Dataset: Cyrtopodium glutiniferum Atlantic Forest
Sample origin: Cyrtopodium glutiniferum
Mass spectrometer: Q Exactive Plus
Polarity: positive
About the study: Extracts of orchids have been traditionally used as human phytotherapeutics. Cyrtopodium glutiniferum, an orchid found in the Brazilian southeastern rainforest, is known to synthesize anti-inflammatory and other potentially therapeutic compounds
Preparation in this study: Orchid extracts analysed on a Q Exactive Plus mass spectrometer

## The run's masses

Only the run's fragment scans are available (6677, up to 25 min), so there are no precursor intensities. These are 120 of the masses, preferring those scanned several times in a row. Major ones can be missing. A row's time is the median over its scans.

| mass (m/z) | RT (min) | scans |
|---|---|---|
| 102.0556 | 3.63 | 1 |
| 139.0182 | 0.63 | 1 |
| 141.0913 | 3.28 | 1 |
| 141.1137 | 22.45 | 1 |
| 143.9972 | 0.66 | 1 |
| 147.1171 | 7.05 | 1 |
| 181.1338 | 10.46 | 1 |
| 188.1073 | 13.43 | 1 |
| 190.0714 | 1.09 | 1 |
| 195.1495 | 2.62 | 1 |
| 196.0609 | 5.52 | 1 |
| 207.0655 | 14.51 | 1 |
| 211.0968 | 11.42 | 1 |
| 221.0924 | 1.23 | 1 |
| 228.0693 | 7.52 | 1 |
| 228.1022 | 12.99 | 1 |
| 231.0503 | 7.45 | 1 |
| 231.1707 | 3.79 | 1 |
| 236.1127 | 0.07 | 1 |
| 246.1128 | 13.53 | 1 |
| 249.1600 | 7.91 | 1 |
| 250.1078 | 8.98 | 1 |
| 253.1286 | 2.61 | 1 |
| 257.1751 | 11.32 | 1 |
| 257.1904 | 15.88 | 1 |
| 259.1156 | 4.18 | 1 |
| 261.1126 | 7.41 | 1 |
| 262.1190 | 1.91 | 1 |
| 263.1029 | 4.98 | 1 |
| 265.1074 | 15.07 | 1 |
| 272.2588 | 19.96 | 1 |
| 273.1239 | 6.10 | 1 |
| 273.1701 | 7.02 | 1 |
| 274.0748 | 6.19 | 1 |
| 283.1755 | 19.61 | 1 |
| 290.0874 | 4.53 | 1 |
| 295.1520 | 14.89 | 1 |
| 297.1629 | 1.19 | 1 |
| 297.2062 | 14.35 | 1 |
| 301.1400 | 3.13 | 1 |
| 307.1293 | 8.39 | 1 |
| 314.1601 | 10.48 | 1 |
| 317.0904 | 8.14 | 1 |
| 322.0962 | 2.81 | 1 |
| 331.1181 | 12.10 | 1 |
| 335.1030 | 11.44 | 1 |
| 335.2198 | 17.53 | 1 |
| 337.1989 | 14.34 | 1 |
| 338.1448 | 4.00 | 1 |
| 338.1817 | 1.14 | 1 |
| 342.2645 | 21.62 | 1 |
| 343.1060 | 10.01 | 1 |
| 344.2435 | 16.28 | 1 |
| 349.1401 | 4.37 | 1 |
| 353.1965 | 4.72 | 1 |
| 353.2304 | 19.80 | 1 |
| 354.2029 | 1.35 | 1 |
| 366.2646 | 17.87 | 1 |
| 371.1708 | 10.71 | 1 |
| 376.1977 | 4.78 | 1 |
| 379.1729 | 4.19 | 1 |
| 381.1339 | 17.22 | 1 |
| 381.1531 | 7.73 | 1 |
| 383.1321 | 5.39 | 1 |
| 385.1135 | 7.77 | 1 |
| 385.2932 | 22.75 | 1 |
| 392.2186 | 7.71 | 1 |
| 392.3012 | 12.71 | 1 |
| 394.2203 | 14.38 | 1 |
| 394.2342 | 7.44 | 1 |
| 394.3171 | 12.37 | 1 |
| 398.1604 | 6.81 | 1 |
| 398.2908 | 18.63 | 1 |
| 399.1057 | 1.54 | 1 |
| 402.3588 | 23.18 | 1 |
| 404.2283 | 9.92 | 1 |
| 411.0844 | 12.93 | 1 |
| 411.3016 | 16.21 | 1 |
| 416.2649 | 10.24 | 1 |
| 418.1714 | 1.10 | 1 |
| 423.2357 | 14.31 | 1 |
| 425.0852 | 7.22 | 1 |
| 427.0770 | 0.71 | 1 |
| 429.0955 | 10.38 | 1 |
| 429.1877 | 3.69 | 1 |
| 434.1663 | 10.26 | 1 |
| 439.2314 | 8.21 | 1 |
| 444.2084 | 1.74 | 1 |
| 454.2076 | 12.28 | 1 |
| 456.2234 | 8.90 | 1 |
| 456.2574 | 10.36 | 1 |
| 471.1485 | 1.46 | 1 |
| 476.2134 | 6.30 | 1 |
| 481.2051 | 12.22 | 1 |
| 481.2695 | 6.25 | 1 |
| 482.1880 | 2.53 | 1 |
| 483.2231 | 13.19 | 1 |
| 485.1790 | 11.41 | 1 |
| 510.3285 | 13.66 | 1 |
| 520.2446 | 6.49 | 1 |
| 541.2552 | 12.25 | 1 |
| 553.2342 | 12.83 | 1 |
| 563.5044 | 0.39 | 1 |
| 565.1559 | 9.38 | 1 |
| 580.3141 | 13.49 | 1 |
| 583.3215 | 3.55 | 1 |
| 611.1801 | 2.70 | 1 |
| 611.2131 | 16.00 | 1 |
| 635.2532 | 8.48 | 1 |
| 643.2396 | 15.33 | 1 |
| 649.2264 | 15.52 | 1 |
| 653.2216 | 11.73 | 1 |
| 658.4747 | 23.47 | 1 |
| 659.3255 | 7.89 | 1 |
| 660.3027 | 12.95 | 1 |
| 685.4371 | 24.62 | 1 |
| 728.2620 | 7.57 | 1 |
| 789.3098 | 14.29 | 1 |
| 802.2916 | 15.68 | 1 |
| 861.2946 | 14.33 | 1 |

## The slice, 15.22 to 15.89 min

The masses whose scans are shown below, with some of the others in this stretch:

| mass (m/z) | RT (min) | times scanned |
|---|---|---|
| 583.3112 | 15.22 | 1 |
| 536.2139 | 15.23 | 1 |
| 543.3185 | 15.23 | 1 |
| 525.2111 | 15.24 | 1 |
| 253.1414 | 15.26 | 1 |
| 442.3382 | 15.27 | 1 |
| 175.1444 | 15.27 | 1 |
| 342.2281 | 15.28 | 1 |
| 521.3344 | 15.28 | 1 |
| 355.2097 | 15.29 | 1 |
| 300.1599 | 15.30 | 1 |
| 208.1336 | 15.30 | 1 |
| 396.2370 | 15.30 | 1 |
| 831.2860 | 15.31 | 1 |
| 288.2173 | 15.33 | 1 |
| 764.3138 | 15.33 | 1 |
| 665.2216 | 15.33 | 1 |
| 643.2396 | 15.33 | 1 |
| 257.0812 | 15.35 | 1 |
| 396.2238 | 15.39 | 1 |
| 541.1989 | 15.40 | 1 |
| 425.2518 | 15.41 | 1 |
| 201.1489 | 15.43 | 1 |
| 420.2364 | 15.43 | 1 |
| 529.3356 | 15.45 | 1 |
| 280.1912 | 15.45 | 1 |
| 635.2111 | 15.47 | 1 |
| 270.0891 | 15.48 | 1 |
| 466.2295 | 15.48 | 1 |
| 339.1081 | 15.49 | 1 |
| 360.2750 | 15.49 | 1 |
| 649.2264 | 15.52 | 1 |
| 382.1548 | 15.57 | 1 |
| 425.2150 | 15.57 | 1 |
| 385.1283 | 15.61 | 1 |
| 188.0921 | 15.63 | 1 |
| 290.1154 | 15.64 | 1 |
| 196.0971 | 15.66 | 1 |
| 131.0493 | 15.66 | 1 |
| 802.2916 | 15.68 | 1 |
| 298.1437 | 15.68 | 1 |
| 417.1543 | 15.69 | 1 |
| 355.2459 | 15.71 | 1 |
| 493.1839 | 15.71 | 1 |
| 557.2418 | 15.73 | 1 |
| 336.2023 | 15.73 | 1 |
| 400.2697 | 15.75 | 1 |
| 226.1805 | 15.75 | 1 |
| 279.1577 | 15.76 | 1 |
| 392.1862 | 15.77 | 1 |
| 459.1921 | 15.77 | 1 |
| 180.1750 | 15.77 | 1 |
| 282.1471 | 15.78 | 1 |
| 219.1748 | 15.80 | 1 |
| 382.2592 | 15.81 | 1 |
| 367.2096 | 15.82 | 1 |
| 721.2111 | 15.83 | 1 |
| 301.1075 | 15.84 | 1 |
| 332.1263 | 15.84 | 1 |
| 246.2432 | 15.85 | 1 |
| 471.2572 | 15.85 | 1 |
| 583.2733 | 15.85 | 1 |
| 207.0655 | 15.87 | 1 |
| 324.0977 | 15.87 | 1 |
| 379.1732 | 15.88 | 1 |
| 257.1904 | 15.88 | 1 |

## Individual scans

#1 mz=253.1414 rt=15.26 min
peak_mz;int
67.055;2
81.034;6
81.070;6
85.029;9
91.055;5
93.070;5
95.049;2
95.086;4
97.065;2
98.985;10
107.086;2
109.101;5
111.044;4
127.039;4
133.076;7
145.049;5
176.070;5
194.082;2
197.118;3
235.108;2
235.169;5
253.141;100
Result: Fragments with one fitting formula: 109.101 C8H13+, 97.065 C6H9O+, 95.086 C7H11+, 85.029 C4H5O2+, 81.070 C6H9+. No formula scored well. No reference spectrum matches.

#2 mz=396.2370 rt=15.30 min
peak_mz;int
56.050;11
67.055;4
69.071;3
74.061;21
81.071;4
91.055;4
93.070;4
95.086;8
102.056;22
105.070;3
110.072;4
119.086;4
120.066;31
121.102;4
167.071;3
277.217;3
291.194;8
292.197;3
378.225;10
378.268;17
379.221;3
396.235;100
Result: Fragments with one fitting formula: 120.066 C4H10NO3+, 102.056 C4H8NO2+, 95.086 C7H11+, 74.061 C3H8NO+, 56.050 C3H6N+. Tentative formulas, best first: C17H30N7O4+, score 0.14; C19H35NNaO6+, score 0.08. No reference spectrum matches.

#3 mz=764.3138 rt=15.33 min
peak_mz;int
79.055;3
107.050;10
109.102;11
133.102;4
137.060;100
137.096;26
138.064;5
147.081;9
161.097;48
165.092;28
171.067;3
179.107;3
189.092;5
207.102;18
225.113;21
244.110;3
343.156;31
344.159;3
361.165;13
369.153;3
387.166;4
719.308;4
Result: Assigned ions: 343.156 C20H23O5+, 165.092 C10H13O2+, 161.097 C11H13O+, 137.060 C8H9O2+. C37H50NO16+; most likely C37H46O16 as [M+NH4]+. No structure assigned. Confidence 0.87.

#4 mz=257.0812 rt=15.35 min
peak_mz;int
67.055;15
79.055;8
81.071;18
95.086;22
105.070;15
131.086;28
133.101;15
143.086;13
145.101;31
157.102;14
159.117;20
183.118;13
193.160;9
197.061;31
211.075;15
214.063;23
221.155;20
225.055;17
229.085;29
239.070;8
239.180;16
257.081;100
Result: Mass differences fit H2O to 239.070, CH4O to 225.055, CH2O2 to 211.075, C2H4O2 to 197.061. Peaks explained: 225.055 C14H9O3+, 197.061 C13H9O2+, 105.070 C8H9+, 67.055 C5H7+. Composition C15H13O4+; not identified further.

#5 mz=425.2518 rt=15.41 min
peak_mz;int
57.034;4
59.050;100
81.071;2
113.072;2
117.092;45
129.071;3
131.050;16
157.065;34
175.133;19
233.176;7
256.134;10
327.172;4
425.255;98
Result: C21H38NaO7+; most likely C21H38O7 as [M+Na]+. No structure assigned. This scan alone may not settle the call. Confidence 0.84.

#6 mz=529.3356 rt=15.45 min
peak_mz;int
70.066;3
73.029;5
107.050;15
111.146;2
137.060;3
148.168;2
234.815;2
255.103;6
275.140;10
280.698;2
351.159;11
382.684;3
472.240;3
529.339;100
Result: Fragments with one fitting formula: 107.050 C7H7O+, 73.029 C3H5O2+. No formula scored well. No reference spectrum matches.

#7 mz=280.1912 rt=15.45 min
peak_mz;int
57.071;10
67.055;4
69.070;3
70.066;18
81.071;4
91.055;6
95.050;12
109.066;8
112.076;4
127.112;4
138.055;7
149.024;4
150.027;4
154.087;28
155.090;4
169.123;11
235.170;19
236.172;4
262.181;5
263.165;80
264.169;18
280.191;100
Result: Mass differences fit NH3 to 263.165, CH3NO to 235.170. Peaks explained: 263.165 C16H23O3+, 154.087 C8H12NO2+. C16H26NO3+; most likely C16H25NO3 as [M+H]+. No structure assigned. Confidence 0.83.
Ranked candidates for C16H25NO3 [M+H]+: CCCCCCCc1cc(O)c(C2CCCN2)c(=O)o1 (in silico) (10%) | CCCCCCCC1=CC(=O)C2C(=O)NCCCC2O1 (in silico) (3%) | other (87%)

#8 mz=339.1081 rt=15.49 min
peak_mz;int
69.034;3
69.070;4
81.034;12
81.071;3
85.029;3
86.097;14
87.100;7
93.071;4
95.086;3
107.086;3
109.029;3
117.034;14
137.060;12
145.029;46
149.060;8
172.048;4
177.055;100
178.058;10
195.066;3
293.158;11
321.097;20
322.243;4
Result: Mass differences fit C6H10O5 to 177.055. Fragments with one fitting formula: 86.097 C5H12N+, 81.034 C5H5O+. No formula scored well. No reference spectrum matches.

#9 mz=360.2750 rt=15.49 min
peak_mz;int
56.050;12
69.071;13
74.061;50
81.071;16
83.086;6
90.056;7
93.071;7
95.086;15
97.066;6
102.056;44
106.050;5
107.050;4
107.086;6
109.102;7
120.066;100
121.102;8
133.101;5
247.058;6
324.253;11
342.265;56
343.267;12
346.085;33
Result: Mass differences fit H2O to 342.265. C19H38NO5+; most likely C19H37NO5 as [M+H]+. No structure assigned. Confidence 0.85.

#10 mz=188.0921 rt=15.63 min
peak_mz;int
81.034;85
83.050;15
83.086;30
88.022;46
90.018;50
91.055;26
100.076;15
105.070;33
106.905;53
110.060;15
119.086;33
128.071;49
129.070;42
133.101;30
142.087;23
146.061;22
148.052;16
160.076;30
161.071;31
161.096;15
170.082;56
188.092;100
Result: Mass differences fit H2O to 170.082, CH2O2 to 142.087, C2H4O2 to 128.071. Assigned ions: 170.082 C8H12NO3+, 128.071 C6H10NO2+, 81.034 C5H5O+. Composition C8H14NO4+; not identified further.

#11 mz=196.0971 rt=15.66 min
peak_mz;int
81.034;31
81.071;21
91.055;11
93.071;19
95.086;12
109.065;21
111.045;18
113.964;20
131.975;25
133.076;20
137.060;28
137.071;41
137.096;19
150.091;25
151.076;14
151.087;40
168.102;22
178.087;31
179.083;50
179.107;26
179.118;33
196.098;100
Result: Mass differences fit H2O to 178.087, CO to 168.102, CH3NO to 151.076, CH2O2 to 150.091. Ion formula probably C10H14NO3+. This spectrum alone may not be enough to confirm it. Confidence 0.84.

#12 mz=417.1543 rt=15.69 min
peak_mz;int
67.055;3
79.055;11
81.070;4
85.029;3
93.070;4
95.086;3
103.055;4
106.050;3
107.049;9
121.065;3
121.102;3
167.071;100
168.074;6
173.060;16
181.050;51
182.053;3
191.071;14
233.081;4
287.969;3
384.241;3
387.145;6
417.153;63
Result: Fragments with one fitting formula: 107.049 C7H7O+, 79.055 C6H7+. No formula scored well. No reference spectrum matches.

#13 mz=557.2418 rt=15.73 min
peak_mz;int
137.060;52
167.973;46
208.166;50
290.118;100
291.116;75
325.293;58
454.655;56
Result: Composition C34H34N2NaO4+; not identified further. Another ion of the same compound would help confirm this.

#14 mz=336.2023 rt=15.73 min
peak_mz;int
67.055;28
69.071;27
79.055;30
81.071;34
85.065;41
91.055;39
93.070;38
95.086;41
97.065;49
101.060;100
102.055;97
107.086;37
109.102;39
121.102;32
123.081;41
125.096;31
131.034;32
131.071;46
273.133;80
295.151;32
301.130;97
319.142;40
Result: Ion formula probably C15H30NO7+. This spectrum alone may not be enough to confirm it. Confidence 0.71.

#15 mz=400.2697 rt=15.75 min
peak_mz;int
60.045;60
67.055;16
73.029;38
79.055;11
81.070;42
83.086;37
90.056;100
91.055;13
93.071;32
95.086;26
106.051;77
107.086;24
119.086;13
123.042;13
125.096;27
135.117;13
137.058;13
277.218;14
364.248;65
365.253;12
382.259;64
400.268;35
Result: C21H38NO6+; most likely C21H37NO6 as [M+H]+. No structure assigned. Confidence 0.88.

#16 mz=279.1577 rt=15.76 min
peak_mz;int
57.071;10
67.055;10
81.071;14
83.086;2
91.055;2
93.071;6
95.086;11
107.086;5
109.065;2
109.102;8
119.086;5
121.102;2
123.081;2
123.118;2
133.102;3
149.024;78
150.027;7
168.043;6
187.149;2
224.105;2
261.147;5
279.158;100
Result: Ion formula probably C14H24NaO4+. This scan alone may not settle the call.

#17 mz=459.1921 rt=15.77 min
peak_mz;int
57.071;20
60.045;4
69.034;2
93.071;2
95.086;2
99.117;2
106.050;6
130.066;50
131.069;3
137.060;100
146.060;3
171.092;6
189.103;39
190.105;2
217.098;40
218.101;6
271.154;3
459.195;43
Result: Fragments with one fitting formula: 130.066 C9H8N+, 106.050 C3H8NO3+. Possible markers: 130.066 (indole methylene). No formula scored well. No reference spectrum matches.

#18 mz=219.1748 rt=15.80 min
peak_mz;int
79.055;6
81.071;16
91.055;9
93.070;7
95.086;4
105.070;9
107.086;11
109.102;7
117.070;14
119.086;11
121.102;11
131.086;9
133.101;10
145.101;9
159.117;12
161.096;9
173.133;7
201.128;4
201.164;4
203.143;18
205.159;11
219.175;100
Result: Mass differences fit H2O to 201.164, C2H6O to 173.133. Assigned product ions: 159.117 C12H15+, 121.102 C9H13+, 119.086 C9H11+, 117.070 C9H9+, 107.086 C8H11+, 81.071 C6H9+. Composition C15H23O+; not identified further. Confidence 1.00.

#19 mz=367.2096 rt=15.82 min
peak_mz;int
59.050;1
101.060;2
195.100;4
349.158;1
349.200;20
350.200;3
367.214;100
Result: Mass differences fit H2O to 349.200. Tentative formulas, best first: C18H32NaO6+, score 0.80. Top candidate: [M+Na]+ of C18H32O6. If C18H32NaO6+: fragments: 349.200 C18H30NaO5+, 195.100 C9H16NaO3+. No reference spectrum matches.

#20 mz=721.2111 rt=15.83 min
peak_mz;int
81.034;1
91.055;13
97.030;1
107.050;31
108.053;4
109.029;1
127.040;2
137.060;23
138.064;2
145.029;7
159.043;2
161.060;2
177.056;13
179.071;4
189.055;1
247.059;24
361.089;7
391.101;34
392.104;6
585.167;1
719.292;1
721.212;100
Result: Fragments with one fitting formula: 107.050 C7H7O+, 91.055 C7H7+. Possible markers: 91.055 (benzyl or tropylium). No formula scored well. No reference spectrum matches.

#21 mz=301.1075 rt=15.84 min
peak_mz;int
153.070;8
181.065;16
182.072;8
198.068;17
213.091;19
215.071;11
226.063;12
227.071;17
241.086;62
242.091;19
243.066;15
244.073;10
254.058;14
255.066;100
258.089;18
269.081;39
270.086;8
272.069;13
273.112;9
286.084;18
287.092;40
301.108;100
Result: Fragment formulas: 255.066 C15H11O4+, 241.086 C15H13O3+. Composition C17H17O5+; not identified further. Confidence 1.00.

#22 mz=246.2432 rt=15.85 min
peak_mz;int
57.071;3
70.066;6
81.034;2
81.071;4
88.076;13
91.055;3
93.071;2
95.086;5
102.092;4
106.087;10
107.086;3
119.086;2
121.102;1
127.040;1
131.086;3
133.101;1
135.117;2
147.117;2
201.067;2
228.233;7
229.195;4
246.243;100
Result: Composition C14H32NO2+; not identified further. Confidence 1.00.

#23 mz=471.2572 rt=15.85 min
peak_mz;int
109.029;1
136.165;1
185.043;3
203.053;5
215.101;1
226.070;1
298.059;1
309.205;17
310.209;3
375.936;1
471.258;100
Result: Assigned ions: 309.205 C16H30NaO4+, 203.053 C6H12NaO6+, 185.043 C6H10NaO5+. C22H40NaO9+; most likely C22H40O9 as [M+Na]+. No structure assigned. Confidence 0.97.

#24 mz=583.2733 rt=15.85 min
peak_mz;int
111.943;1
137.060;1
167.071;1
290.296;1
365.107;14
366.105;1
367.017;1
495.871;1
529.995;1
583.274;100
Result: Peaks explained: 365.107 C12H22NaO11+, 137.060 C8H9O2+. Ion formula probably C27H44NaO12+. Confidence 0.83.

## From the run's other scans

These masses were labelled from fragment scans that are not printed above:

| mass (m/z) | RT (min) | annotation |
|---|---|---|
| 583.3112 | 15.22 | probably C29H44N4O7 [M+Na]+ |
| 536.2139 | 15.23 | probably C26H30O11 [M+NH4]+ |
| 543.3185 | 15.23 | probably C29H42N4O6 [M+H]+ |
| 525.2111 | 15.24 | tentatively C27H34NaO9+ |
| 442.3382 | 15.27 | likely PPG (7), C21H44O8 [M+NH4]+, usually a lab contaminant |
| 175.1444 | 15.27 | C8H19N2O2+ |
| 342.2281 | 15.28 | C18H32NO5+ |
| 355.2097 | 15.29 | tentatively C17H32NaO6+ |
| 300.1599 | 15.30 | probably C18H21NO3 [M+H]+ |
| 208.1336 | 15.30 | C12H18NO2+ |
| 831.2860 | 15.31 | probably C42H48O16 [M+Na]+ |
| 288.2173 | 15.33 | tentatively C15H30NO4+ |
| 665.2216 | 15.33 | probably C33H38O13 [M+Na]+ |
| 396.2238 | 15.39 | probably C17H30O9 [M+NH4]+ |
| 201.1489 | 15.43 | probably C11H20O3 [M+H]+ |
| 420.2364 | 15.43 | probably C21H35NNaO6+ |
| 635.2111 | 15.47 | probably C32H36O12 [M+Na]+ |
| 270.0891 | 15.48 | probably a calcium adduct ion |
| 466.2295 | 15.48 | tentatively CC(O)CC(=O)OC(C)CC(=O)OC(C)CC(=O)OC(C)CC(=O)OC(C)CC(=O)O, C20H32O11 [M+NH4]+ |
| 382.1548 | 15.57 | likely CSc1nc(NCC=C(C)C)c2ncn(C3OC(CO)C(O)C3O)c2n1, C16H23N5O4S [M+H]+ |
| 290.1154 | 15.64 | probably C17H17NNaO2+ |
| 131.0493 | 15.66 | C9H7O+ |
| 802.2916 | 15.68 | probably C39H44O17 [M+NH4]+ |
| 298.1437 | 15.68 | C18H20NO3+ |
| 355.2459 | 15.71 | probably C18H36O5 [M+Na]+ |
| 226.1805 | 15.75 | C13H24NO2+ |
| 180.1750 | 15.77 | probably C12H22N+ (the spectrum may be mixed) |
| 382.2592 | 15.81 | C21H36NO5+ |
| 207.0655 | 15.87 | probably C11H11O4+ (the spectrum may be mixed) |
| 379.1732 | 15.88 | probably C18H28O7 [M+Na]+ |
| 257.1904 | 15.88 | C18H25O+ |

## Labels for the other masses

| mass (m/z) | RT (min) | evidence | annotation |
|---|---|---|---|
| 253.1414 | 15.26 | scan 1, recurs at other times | no label (perhaps background, or a peak's tail) |
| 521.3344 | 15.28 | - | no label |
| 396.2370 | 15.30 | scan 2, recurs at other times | no label (perhaps background, or a peak's tail) |
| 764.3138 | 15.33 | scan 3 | probably C37H46O16 [M+NH4]+ |
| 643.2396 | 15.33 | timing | probably [M+H]+ of the molecule that gives 665.2216 (C33H38O13) |
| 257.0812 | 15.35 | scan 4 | probably C15H13O4+ |
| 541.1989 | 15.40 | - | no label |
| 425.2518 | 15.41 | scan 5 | probably C21H38O7 [M+Na]+ |
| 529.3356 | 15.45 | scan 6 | no label |
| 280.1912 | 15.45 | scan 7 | probably C16H25NO3 [M+H]+ |
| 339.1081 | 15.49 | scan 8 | no label |
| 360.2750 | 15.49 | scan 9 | probably C19H37NO5 [M+H]+ |
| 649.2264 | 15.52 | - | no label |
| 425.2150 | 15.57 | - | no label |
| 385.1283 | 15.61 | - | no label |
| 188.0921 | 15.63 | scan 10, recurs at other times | probably C8H14NO4+ (perhaps background, or a peak's tail) |
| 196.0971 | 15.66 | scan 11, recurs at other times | tentatively C10H14NO3+ (perhaps background, or a peak's tail) |
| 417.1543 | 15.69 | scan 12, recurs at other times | no label (perhaps background, or a peak's tail) |
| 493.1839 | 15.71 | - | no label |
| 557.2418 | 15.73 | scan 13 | probably C34H34N2NaO4+ |
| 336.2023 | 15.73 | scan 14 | tentatively C15H30NO7+ |
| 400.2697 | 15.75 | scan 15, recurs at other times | probably C21H37NO6 [M+H]+ (perhaps background, or a peak's tail) |
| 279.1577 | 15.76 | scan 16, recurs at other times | tentatively C14H24NaO4+ (perhaps background, or a peak's tail) |
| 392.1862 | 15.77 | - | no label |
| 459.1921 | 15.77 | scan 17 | no label |
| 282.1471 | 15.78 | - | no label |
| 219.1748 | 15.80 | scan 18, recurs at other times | C15H23O+ (perhaps background, or a peak's tail) |
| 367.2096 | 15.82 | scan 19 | no label |
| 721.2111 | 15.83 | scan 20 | no label |
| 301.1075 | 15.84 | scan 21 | C17H17O5+ |
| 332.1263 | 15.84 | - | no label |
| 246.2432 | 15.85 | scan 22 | C14H32NO2+ |
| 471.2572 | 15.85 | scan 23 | probably C22H40O9 [M+Na]+ |
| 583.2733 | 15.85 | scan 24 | tentatively C27H44NaO12+ |
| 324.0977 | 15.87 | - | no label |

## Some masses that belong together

- At 15.33 min, 2 masses probably come from one molecule, C33H38O13: 665.2216 [M+Na]+ and 643.2396 [M+H]+.